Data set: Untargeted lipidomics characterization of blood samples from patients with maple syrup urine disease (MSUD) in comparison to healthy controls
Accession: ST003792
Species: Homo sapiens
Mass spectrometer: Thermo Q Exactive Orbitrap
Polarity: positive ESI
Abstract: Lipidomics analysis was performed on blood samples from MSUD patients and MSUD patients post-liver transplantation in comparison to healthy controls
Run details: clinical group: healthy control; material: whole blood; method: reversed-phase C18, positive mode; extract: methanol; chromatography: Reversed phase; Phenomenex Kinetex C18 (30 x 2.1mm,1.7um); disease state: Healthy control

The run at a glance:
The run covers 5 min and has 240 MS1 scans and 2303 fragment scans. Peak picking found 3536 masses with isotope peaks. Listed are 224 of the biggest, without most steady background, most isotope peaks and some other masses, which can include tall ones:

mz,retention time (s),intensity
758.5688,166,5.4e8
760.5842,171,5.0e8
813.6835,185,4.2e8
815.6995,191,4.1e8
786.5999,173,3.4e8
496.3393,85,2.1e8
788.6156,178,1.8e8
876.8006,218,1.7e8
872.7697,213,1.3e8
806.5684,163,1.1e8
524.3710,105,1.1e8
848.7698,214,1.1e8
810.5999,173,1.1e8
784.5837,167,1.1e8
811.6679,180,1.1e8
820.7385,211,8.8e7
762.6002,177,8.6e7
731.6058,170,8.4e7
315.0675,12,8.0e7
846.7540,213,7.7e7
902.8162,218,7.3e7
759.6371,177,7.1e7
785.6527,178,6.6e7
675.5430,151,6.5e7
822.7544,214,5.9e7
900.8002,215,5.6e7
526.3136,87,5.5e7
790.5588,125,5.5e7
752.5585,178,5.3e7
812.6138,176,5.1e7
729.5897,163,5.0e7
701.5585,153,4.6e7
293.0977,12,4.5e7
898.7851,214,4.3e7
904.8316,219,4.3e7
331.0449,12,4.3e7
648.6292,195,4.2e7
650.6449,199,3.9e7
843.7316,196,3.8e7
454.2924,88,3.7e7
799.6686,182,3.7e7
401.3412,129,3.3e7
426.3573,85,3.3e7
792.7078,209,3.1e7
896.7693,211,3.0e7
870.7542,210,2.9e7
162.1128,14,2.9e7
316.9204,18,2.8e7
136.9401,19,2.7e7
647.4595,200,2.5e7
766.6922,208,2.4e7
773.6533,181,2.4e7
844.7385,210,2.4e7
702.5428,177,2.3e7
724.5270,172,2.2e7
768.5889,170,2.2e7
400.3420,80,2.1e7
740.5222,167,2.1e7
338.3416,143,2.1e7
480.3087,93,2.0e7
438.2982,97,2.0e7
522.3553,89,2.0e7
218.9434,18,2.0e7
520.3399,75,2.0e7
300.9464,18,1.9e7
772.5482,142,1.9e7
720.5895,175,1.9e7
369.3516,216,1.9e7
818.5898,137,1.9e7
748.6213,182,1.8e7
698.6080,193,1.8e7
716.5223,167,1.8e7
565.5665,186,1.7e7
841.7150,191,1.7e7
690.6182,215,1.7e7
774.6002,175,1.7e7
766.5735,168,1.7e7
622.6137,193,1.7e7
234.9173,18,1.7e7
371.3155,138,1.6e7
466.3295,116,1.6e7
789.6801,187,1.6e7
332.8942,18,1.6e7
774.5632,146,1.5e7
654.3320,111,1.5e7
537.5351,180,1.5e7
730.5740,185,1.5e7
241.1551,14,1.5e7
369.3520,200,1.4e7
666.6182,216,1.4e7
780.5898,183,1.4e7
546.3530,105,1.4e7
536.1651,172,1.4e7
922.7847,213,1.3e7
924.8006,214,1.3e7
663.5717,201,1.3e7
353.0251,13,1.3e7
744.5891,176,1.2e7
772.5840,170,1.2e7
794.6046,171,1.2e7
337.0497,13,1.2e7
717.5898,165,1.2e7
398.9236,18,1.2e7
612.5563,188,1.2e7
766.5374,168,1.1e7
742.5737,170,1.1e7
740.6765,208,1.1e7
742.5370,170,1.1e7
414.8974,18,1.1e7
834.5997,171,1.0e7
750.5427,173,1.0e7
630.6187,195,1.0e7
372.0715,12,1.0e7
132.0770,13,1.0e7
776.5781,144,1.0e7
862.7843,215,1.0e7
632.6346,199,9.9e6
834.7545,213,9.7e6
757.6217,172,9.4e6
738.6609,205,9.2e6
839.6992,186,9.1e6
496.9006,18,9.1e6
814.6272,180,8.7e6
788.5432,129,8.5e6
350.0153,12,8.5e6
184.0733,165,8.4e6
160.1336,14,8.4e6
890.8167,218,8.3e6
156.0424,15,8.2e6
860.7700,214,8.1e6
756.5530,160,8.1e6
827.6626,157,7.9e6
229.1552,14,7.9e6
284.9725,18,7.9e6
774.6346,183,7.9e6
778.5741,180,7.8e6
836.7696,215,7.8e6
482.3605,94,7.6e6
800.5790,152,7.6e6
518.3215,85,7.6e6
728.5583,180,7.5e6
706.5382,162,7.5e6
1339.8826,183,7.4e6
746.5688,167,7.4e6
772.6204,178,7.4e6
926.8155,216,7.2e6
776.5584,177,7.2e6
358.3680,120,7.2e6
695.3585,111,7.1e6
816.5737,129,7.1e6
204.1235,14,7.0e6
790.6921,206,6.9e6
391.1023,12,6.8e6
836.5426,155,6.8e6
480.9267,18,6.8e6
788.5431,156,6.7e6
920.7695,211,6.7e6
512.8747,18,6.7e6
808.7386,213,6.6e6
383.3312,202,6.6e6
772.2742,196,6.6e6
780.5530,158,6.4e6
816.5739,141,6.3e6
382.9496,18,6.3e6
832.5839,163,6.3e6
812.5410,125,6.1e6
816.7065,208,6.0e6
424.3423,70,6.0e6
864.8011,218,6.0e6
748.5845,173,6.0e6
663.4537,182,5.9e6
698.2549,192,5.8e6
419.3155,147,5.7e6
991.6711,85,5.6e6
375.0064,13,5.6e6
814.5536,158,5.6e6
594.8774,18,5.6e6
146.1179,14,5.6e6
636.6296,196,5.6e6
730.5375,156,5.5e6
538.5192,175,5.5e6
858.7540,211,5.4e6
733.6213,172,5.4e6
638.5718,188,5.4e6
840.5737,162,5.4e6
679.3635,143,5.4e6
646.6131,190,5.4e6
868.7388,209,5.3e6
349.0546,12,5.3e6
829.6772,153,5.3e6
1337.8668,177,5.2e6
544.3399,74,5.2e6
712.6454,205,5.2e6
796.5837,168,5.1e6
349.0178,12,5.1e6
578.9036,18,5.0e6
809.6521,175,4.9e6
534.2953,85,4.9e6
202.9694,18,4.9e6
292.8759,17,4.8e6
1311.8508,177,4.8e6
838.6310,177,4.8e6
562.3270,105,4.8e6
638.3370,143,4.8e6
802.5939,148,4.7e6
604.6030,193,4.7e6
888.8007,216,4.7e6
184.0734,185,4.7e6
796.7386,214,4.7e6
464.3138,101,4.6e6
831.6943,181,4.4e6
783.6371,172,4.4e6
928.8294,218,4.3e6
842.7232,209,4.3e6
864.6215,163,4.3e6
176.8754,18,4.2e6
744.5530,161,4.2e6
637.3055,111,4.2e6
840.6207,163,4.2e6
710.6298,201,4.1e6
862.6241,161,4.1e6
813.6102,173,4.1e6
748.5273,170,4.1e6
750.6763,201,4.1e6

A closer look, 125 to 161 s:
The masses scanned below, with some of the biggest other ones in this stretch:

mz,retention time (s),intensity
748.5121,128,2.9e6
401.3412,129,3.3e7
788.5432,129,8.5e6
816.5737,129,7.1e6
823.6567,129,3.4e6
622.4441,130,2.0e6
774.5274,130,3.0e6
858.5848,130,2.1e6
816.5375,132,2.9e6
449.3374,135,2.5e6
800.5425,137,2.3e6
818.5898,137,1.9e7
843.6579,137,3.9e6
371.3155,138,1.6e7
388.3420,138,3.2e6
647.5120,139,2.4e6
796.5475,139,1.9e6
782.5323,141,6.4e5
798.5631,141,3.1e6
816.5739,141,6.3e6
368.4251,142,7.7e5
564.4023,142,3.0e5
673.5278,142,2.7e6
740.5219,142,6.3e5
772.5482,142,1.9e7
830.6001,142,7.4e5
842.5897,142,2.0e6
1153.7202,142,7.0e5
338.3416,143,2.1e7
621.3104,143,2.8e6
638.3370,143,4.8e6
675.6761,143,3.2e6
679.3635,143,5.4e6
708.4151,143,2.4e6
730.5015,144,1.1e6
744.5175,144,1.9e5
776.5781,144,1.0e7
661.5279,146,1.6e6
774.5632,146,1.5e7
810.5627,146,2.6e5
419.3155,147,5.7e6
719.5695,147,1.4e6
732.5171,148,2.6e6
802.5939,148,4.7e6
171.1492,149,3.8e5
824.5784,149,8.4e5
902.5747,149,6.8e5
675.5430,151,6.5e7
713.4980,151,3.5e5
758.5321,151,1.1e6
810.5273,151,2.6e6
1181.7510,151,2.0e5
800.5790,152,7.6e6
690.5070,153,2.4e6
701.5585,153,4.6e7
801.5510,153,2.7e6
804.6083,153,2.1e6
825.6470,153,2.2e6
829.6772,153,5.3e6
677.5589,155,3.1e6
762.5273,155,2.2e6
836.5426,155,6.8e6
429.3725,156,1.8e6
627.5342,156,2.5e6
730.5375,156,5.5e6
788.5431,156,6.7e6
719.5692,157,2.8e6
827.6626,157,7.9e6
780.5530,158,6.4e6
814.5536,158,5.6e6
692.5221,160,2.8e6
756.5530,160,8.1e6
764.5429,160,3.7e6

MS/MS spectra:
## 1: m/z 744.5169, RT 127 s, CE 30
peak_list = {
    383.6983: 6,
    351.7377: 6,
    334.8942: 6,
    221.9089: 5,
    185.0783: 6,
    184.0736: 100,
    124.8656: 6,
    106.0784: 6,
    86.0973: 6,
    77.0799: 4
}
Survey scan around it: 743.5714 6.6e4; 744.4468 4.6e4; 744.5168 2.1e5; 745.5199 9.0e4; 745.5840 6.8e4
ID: Likely the lipid PC 32:3;O (C40H74NO9P, [M+H]+). This scan alone may not settle the call.
Peak formulas, by exact mass: 86.0973 C5H12N+; 184.0736 C5H15NO4P+

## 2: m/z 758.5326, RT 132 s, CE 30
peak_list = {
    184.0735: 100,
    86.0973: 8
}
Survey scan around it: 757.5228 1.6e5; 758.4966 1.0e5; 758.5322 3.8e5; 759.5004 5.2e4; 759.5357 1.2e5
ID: Tentative composition C41H77NO9P+. Likely class: Glycerophospholipids.
Peak formulas, by exact mass: 86.0973 C5H12N+

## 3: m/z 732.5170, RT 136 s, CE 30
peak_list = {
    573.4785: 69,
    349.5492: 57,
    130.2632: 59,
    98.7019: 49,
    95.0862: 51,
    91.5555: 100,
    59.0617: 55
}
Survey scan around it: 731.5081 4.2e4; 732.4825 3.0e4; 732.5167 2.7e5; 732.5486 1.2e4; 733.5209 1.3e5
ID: Tentative composition C39H75NO9P+. This scan alone may not settle the call. Much of the strong signal is not assigned to this ion.

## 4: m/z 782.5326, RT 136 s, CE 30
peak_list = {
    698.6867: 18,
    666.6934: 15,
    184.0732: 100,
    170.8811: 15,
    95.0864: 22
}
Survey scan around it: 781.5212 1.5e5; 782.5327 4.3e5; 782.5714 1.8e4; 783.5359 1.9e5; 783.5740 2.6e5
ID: Tentative composition C43H77NO9P+.

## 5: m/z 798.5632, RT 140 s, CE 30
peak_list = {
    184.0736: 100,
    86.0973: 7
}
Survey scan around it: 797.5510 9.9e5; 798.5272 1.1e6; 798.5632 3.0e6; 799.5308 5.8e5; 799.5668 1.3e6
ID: [M+H]+ of PC 36:4;O, C44H80NO9P.
Peak formulas, by exact mass: 86.0973 C5H12N+; 184.0736 C5H15NO4P+

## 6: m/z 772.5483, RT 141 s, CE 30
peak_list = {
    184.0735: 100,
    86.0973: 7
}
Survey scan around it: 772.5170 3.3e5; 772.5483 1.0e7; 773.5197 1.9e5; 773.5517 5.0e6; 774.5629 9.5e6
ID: Tentative composition C42H79NO9P+.
Peak formulas, by exact mass: 86.0973 C5H12N+

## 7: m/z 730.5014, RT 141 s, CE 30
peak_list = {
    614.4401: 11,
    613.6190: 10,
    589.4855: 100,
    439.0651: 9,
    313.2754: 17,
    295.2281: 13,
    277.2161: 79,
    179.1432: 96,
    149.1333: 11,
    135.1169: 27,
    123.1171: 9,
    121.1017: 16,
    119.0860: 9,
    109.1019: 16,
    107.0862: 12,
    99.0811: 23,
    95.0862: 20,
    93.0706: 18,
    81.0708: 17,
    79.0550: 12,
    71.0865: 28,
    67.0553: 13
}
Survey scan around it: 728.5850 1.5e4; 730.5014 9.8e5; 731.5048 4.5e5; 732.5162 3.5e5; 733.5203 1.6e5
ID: C39H73NO9P+; most likely C39H72NO9P as [M+H]+. No structure assigned. Likely class: Glycerophospholipids.
Peak formulas, by exact mass: 67.0553 C5H7+; 71.0865 C5H11+; 79.0550 C6H7+; 81.0708 C6H9+; 93.0706 C7H9+; 95.0862 C7H11+; 99.0811 C6H11O+; 107.0862 C8H11+; 109.1019 C8H13+; 119.0860 C9H11+; 121.1017 C9H13+; 123.1171 C9H15+; 135.1169 C10H15+; 149.1333 C11H17+; 179.1432 C12H19O+; 295.2281 C18H31O3+; 313.2754 C19H37O3+; 589.4855 C37H65O5+; 614.4401 C37H61NO4P+

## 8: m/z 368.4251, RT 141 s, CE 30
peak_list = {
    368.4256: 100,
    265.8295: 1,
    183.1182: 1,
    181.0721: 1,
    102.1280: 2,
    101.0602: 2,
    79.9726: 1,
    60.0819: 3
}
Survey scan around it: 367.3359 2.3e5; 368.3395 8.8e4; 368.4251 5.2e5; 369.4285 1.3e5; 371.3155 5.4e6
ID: Tentative composition C25H54N+.

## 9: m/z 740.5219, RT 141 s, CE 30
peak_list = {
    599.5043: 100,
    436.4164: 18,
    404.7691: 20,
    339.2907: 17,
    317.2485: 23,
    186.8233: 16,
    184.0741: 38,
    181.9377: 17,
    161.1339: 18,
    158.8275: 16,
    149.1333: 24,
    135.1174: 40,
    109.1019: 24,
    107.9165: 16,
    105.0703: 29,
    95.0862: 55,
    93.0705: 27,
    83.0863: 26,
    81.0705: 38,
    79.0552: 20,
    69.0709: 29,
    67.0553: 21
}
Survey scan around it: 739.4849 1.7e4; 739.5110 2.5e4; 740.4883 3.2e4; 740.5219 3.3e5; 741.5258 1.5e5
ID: The ion is C41H75NO8P+.
Peak formulas, by exact mass: 67.0553 C5H7+; 69.0709 C5H9+; 79.0552 C6H7+; 81.0705 C6H9+; 83.0863 C6H11+; 93.0705 C7H9+; 95.0862 C7H11+; 105.0703 C8H9+; 109.1019 C8H13+; 135.1174 C10H15+; 149.1333 C11H17+; 161.1339 C12H17+; 184.0741 C5H15NO4P+; 317.2485 C21H33O2+; 339.2907 C21H39O3+; 436.4164 C28H54NO2+

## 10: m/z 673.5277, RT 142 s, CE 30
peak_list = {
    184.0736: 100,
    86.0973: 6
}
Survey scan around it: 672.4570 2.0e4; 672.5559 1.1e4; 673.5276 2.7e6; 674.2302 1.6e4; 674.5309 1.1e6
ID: C37H74N2O6P+; most likely C37H73N2O6P as [M+H]+. No structure assigned. Likely class: Sphingolipids.
Peak formulas, by exact mass: 86.0973 C5H12N+; 184.0736 C5H15NO4P+

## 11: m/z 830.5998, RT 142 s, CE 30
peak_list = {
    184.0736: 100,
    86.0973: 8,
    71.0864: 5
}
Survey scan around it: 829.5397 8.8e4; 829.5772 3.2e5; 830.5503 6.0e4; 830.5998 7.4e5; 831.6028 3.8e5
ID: Tentative composition C47H86NNaO7P+. Another ion of the same compound would help confirm this.
Peak formulas, by exact mass: 71.0864 C5H11+; 86.0973 C5H12N+

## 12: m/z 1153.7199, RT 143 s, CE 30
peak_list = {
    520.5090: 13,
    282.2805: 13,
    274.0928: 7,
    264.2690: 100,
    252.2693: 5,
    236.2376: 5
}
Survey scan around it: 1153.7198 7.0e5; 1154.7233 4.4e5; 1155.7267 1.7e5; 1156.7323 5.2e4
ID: The ion is C57H105N2O21+.

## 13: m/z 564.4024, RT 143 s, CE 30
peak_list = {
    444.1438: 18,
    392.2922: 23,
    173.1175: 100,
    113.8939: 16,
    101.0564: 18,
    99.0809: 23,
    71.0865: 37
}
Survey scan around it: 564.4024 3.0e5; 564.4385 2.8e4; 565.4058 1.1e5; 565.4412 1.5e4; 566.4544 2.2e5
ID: Tentative composition C29H59NO7P+.
Peak formulas, by exact mass: 71.0865 C5H11+; 99.0809 C6H11O+; 173.1175 C9H17O3+

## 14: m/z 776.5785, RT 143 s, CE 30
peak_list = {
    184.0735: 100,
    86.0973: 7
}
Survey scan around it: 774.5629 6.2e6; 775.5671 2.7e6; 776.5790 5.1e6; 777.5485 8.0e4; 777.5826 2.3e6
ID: The ion is C42H83NO9P+. Likely class: Glycerophospholipids.
Peak formulas, by exact mass: 86.0973 C5H12N+

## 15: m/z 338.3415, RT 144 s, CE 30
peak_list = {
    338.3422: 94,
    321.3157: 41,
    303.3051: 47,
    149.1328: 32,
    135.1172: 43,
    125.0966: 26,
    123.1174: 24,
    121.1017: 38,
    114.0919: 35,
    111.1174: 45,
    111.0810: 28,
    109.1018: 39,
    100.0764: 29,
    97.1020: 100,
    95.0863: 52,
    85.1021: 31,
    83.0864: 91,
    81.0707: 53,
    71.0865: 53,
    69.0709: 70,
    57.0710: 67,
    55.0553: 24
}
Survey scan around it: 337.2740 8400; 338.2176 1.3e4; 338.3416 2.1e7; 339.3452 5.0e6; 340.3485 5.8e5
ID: The ion is C22H44NO+. May be an in-source fragment.
Peak formulas, by exact mass: 55.0553 C4H7+; 57.0710 C4H9+; 69.0709 C5H9+; 71.0865 C5H11+; 81.0707 C6H9+; 83.0864 C6H11+; 85.1021 C6H13+; 95.0863 C7H11+; 97.1020 C7H13+; 100.0764 C5H10NO+; 109.1018 C8H13+; 111.0810 C7H11O+; 111.1174 C8H15+; 114.0919 C6H12NO+; 121.1017 C9H13+; 123.1174 C9H15+; 125.0966 C8H13O+; 135.1172 C10H15+; 149.1328 C11H17+; 338.3422 C22H44NO+ (precursor)

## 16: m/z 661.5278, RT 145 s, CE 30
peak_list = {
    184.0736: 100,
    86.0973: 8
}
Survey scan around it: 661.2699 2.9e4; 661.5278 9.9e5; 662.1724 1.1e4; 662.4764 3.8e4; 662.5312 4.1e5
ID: C36H74N2O6P+; most likely C36H73N2O6P as [M+H]+. No structure assigned.
Peak formulas, by exact mass: 86.0973 C5H12N+; 184.0736 C5H15NO4P+

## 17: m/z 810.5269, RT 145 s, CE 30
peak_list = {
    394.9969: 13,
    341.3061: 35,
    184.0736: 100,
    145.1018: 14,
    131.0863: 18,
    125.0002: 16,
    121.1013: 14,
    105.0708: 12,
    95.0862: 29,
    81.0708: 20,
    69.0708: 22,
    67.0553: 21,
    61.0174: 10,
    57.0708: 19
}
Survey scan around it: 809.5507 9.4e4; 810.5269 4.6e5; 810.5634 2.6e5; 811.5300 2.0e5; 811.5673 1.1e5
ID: [M+H]+ of PS 38:5, C44H76NO10P.
Peak formulas, by exact mass: 57.0708 C4H9+; 67.0553 C5H7+; 69.0708 C5H9+; 81.0708 C6H9+; 95.0862 C7H11+; 105.0708 C8H9+; 121.1013 C9H13+; 125.0002 C2H6O4P+; 131.0863 C10H11+; 145.1018 C11H13+; 184.0736 C5H15NO4P+; 341.3061 C21H41O3+

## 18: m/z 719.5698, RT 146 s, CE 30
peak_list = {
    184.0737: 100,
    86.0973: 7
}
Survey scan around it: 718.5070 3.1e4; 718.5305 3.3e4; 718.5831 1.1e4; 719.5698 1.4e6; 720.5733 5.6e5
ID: C39H80N2O7P+; most likely C39H79N2O7P as [M+H]+. No structure assigned.
Peak formulas, by exact mass: 86.0973 C5H12N+; 184.0737 C5H15NO4P+

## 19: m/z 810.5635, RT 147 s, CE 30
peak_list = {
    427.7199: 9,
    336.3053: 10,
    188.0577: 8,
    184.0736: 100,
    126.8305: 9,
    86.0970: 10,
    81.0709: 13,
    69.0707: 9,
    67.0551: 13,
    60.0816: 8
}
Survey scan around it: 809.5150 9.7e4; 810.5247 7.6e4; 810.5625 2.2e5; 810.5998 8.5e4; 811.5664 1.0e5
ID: Tentative composition C43H82NNaO9P+. Likely class: Glycerophospholipids. Another ion of the same compound would help confirm this.
Peak formulas, by exact mass: 60.0816 C3H10N+; 67.0551 C5H7+; 69.0707 C5H9+; 81.0709 C6H9+; 86.0970 C5H12N+

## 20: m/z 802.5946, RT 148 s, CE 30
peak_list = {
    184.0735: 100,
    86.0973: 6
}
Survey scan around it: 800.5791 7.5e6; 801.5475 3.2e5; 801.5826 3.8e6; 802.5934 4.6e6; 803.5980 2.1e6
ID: The ion is C44H85NO9P+. Likely class: Glycerophospholipids.
Peak formulas, by exact mass: 86.0973 C5H12N+

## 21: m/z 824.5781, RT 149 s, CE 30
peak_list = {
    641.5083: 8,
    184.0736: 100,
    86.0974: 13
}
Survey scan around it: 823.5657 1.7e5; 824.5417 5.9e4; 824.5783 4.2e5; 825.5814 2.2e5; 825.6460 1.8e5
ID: The ion is C44H84NNaO9P+. Likely class: Glycerophospholipids. Another ion of the same compound would help confirm this.
Peak formulas, by exact mass: 86.0974 C5H12N+

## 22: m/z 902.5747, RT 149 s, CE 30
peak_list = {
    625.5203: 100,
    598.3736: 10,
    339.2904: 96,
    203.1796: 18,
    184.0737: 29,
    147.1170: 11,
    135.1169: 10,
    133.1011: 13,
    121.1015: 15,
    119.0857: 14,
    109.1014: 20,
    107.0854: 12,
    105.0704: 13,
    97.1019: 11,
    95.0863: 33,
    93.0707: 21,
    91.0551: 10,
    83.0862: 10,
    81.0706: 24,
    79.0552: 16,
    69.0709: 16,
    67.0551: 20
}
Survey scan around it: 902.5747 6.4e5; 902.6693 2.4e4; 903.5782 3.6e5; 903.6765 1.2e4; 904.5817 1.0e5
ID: The ion is C47H85NO13P+. Likely class: Glycerophospholipids.
Peak formulas, by exact mass: 67.0551 C5H7+; 69.0709 C5H9+; 79.0552 C6H7+; 81.0706 C6H9+; 83.0862 C6H11+; 91.0551 C7H7+; 93.0707 C7H9+; 95.0863 C7H11+; 97.1019 C7H13+; 105.0704 C8H9+; 107.0854 C8H11+; 109.1014 C8H13+; 119.0857 C9H11+; 121.1015 C9H13+; 133.1011 C10H13+; 135.1169 C10H15+; 147.1170 C11H15+; 184.0737 C5H15NO4P+; 339.2904 C21H39O3+; 598.3736 C28H57NO10P+

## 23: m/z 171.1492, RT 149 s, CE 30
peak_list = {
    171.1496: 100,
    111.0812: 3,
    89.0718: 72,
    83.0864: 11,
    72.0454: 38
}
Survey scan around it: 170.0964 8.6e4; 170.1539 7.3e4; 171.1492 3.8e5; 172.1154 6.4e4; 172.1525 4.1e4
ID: C9H19N2O+; most likely C9H18N2O as [M+H]+. No structure assigned.
Possible structures for C9H18N2O [M+H]+ (probability): 0.28 3-Cyclohexyl-1,1-dimethylurea, CN(C)C(=O)NC1CCCCC1; 0.72 other
Peak formulas, by exact mass: 72.0454 C3H6NO+; 83.0864 C6H11+; 89.0718 C3H9N2O+; 111.0812 C7H11O+; 171.1496 C9H19N2O+ (precursor)

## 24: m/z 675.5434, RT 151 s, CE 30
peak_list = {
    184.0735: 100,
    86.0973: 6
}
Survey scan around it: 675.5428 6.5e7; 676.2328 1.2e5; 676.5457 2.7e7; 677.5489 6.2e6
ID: [M+H]+ of SM 32:1;O2, C37H75N2O6P (rule-based lipid annotation).
Peak formulas, by exact mass: 86.0973 C5H12N+

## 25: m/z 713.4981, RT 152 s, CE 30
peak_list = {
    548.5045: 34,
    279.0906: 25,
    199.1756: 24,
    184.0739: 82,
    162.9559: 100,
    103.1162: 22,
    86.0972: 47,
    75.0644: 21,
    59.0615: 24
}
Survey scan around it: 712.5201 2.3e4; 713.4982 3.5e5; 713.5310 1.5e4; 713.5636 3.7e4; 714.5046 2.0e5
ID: Elutes with scan 24, and together they fit one molecule, C37H75N2O6P, as [M+H]+ there and [M+K]+ here. The ion is then C37H75KN2O6P+.
Peak formulas, by exact mass: 59.0615 C2H7N2+; 86.0972 C5H12N+

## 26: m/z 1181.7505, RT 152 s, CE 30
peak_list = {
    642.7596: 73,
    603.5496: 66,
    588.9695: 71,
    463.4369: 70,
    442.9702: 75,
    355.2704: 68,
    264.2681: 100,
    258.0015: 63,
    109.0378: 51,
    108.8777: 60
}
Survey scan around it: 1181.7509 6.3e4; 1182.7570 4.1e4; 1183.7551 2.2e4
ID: Tentative composition C59H109N2O21+.

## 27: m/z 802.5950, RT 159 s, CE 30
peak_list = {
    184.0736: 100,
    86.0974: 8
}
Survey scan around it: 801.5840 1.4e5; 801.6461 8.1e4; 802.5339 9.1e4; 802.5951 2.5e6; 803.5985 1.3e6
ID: [M+H]+ of PC 36:2;O, C44H84NO9P.
Peak formulas, by exact mass: 86.0974 C5H12N+; 184.0736 C5H15NO4P+

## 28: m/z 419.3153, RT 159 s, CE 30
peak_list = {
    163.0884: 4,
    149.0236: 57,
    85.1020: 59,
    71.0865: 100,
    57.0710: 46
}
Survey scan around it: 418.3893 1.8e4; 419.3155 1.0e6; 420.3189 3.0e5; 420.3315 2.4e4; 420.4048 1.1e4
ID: Best formula C26H42O4 as [M+H]+; not identified further.
Peak formulas, by exact mass: 57.0710 C4H9+; 71.0865 C5H11+; 85.1020 C6H13+; 149.0236 C8H5O3+

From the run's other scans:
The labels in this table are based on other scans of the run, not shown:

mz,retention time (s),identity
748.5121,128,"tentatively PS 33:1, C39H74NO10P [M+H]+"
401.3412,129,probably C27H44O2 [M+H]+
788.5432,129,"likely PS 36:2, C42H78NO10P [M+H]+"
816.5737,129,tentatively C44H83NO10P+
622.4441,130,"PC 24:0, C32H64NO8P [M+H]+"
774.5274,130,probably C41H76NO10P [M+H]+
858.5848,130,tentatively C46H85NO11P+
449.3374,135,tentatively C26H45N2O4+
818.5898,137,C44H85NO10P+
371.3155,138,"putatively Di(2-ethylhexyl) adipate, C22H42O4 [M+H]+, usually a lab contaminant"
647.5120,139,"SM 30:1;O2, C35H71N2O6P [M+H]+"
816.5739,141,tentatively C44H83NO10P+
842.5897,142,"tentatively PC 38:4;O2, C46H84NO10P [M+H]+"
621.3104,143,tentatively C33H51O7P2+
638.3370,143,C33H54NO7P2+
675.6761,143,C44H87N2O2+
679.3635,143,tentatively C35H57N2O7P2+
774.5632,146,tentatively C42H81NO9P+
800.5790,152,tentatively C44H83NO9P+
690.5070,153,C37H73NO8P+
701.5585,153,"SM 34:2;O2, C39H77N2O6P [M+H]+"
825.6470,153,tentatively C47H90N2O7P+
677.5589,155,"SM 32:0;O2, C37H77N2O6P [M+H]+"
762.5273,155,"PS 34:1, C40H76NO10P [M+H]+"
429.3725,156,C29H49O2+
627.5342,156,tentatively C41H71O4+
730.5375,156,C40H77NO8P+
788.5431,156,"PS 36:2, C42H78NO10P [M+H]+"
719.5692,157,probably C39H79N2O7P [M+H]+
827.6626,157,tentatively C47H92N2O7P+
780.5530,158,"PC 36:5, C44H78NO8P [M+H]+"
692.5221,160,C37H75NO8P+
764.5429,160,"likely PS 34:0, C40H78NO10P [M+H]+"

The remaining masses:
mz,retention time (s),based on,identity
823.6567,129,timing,probably [2M+Na]+ of the molecule that gives 401.3412 (C27H44O2)
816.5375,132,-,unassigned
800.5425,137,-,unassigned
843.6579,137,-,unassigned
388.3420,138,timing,"probably [M+NH4]+ of the molecule that gives 371.3155 (putatively Di(2-ethylhexyl) adipate), usually a lab contaminant"
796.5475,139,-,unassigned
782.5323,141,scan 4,tentatively C43H77NO9P+
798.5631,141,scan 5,"PC 36:4;O, C44H80NO9P [M+H]+"
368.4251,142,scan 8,tentatively C25H54N+
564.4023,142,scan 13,tentatively C29H59NO7P+
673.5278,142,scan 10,probably C37H73N2O6P [M+H]+
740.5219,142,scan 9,C41H75NO8P+
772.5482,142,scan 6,tentatively C42H79NO9P+
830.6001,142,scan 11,tentatively C47H86NNaO7P+
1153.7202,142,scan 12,probably C57H105N2O21+
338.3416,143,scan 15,C22H44NO+
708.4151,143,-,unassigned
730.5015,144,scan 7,probably C39H72NO9P [M+H]+
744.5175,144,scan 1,"likely PC 32:3;O, C40H74NO9P [M+H]+"
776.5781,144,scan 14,C42H83NO9P+
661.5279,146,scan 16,probably C36H73N2O6P [M+H]+
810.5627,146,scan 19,tentatively C43H82NNaO9P+
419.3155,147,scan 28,probably C26H42O4 [M+H]+
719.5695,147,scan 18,probably C39H79N2O7P [M+H]+
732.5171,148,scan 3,tentatively C39H75NO9P+ (the spectrum may be mixed)
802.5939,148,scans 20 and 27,"PC 36:2;O, C44H84NO9P [M+H]+"
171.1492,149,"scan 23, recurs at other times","probably C9H18N2O [M+H]+ (perhaps background, or a peak's tail)"
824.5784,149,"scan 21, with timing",probably [M+Na]+ of the molecule that gives 802.5939 (PC 36:2;O)
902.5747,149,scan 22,C47H85NO13P+
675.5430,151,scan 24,"SM 32:1;O2, C37H75N2O6P [M+H]+"
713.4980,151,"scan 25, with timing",probably [M+K]+ of the molecule that gives 675.5430 (SM 32:1;O2)
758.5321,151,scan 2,tentatively C41H77NO9P+
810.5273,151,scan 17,"PS 38:5, C44H76NO10P [M+H]+"
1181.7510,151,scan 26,tentatively C59H109N2O21+
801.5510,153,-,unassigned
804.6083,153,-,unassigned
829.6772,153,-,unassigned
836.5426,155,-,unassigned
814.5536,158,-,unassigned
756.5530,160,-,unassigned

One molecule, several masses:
- At 129 s, 2 masses probably come from one molecule, C27H44O2: 401.3412 [M+H]+ and 823.6567 [2M+Na]+.
- At 138 s, 2 masses probably come from one molecule, putatively Di(2-ethylhexyl) adipate (C22H42O4), usually a lab contaminant: 371.3155 [M+H]+ and 388.3420 [M+NH4]+.
- At 148 s, 2 masses probably come from one molecule, PC 36:2;O (C44H84NO9P): 802.5939 [M+H]+ and 824.5784 [M+Na]+.
- At 151 s, 2 masses probably come from one molecule, SM 32:1;O2 (C37H75N2O6P): 675.5430 [M+H]+ and 713.4980 [M+K]+.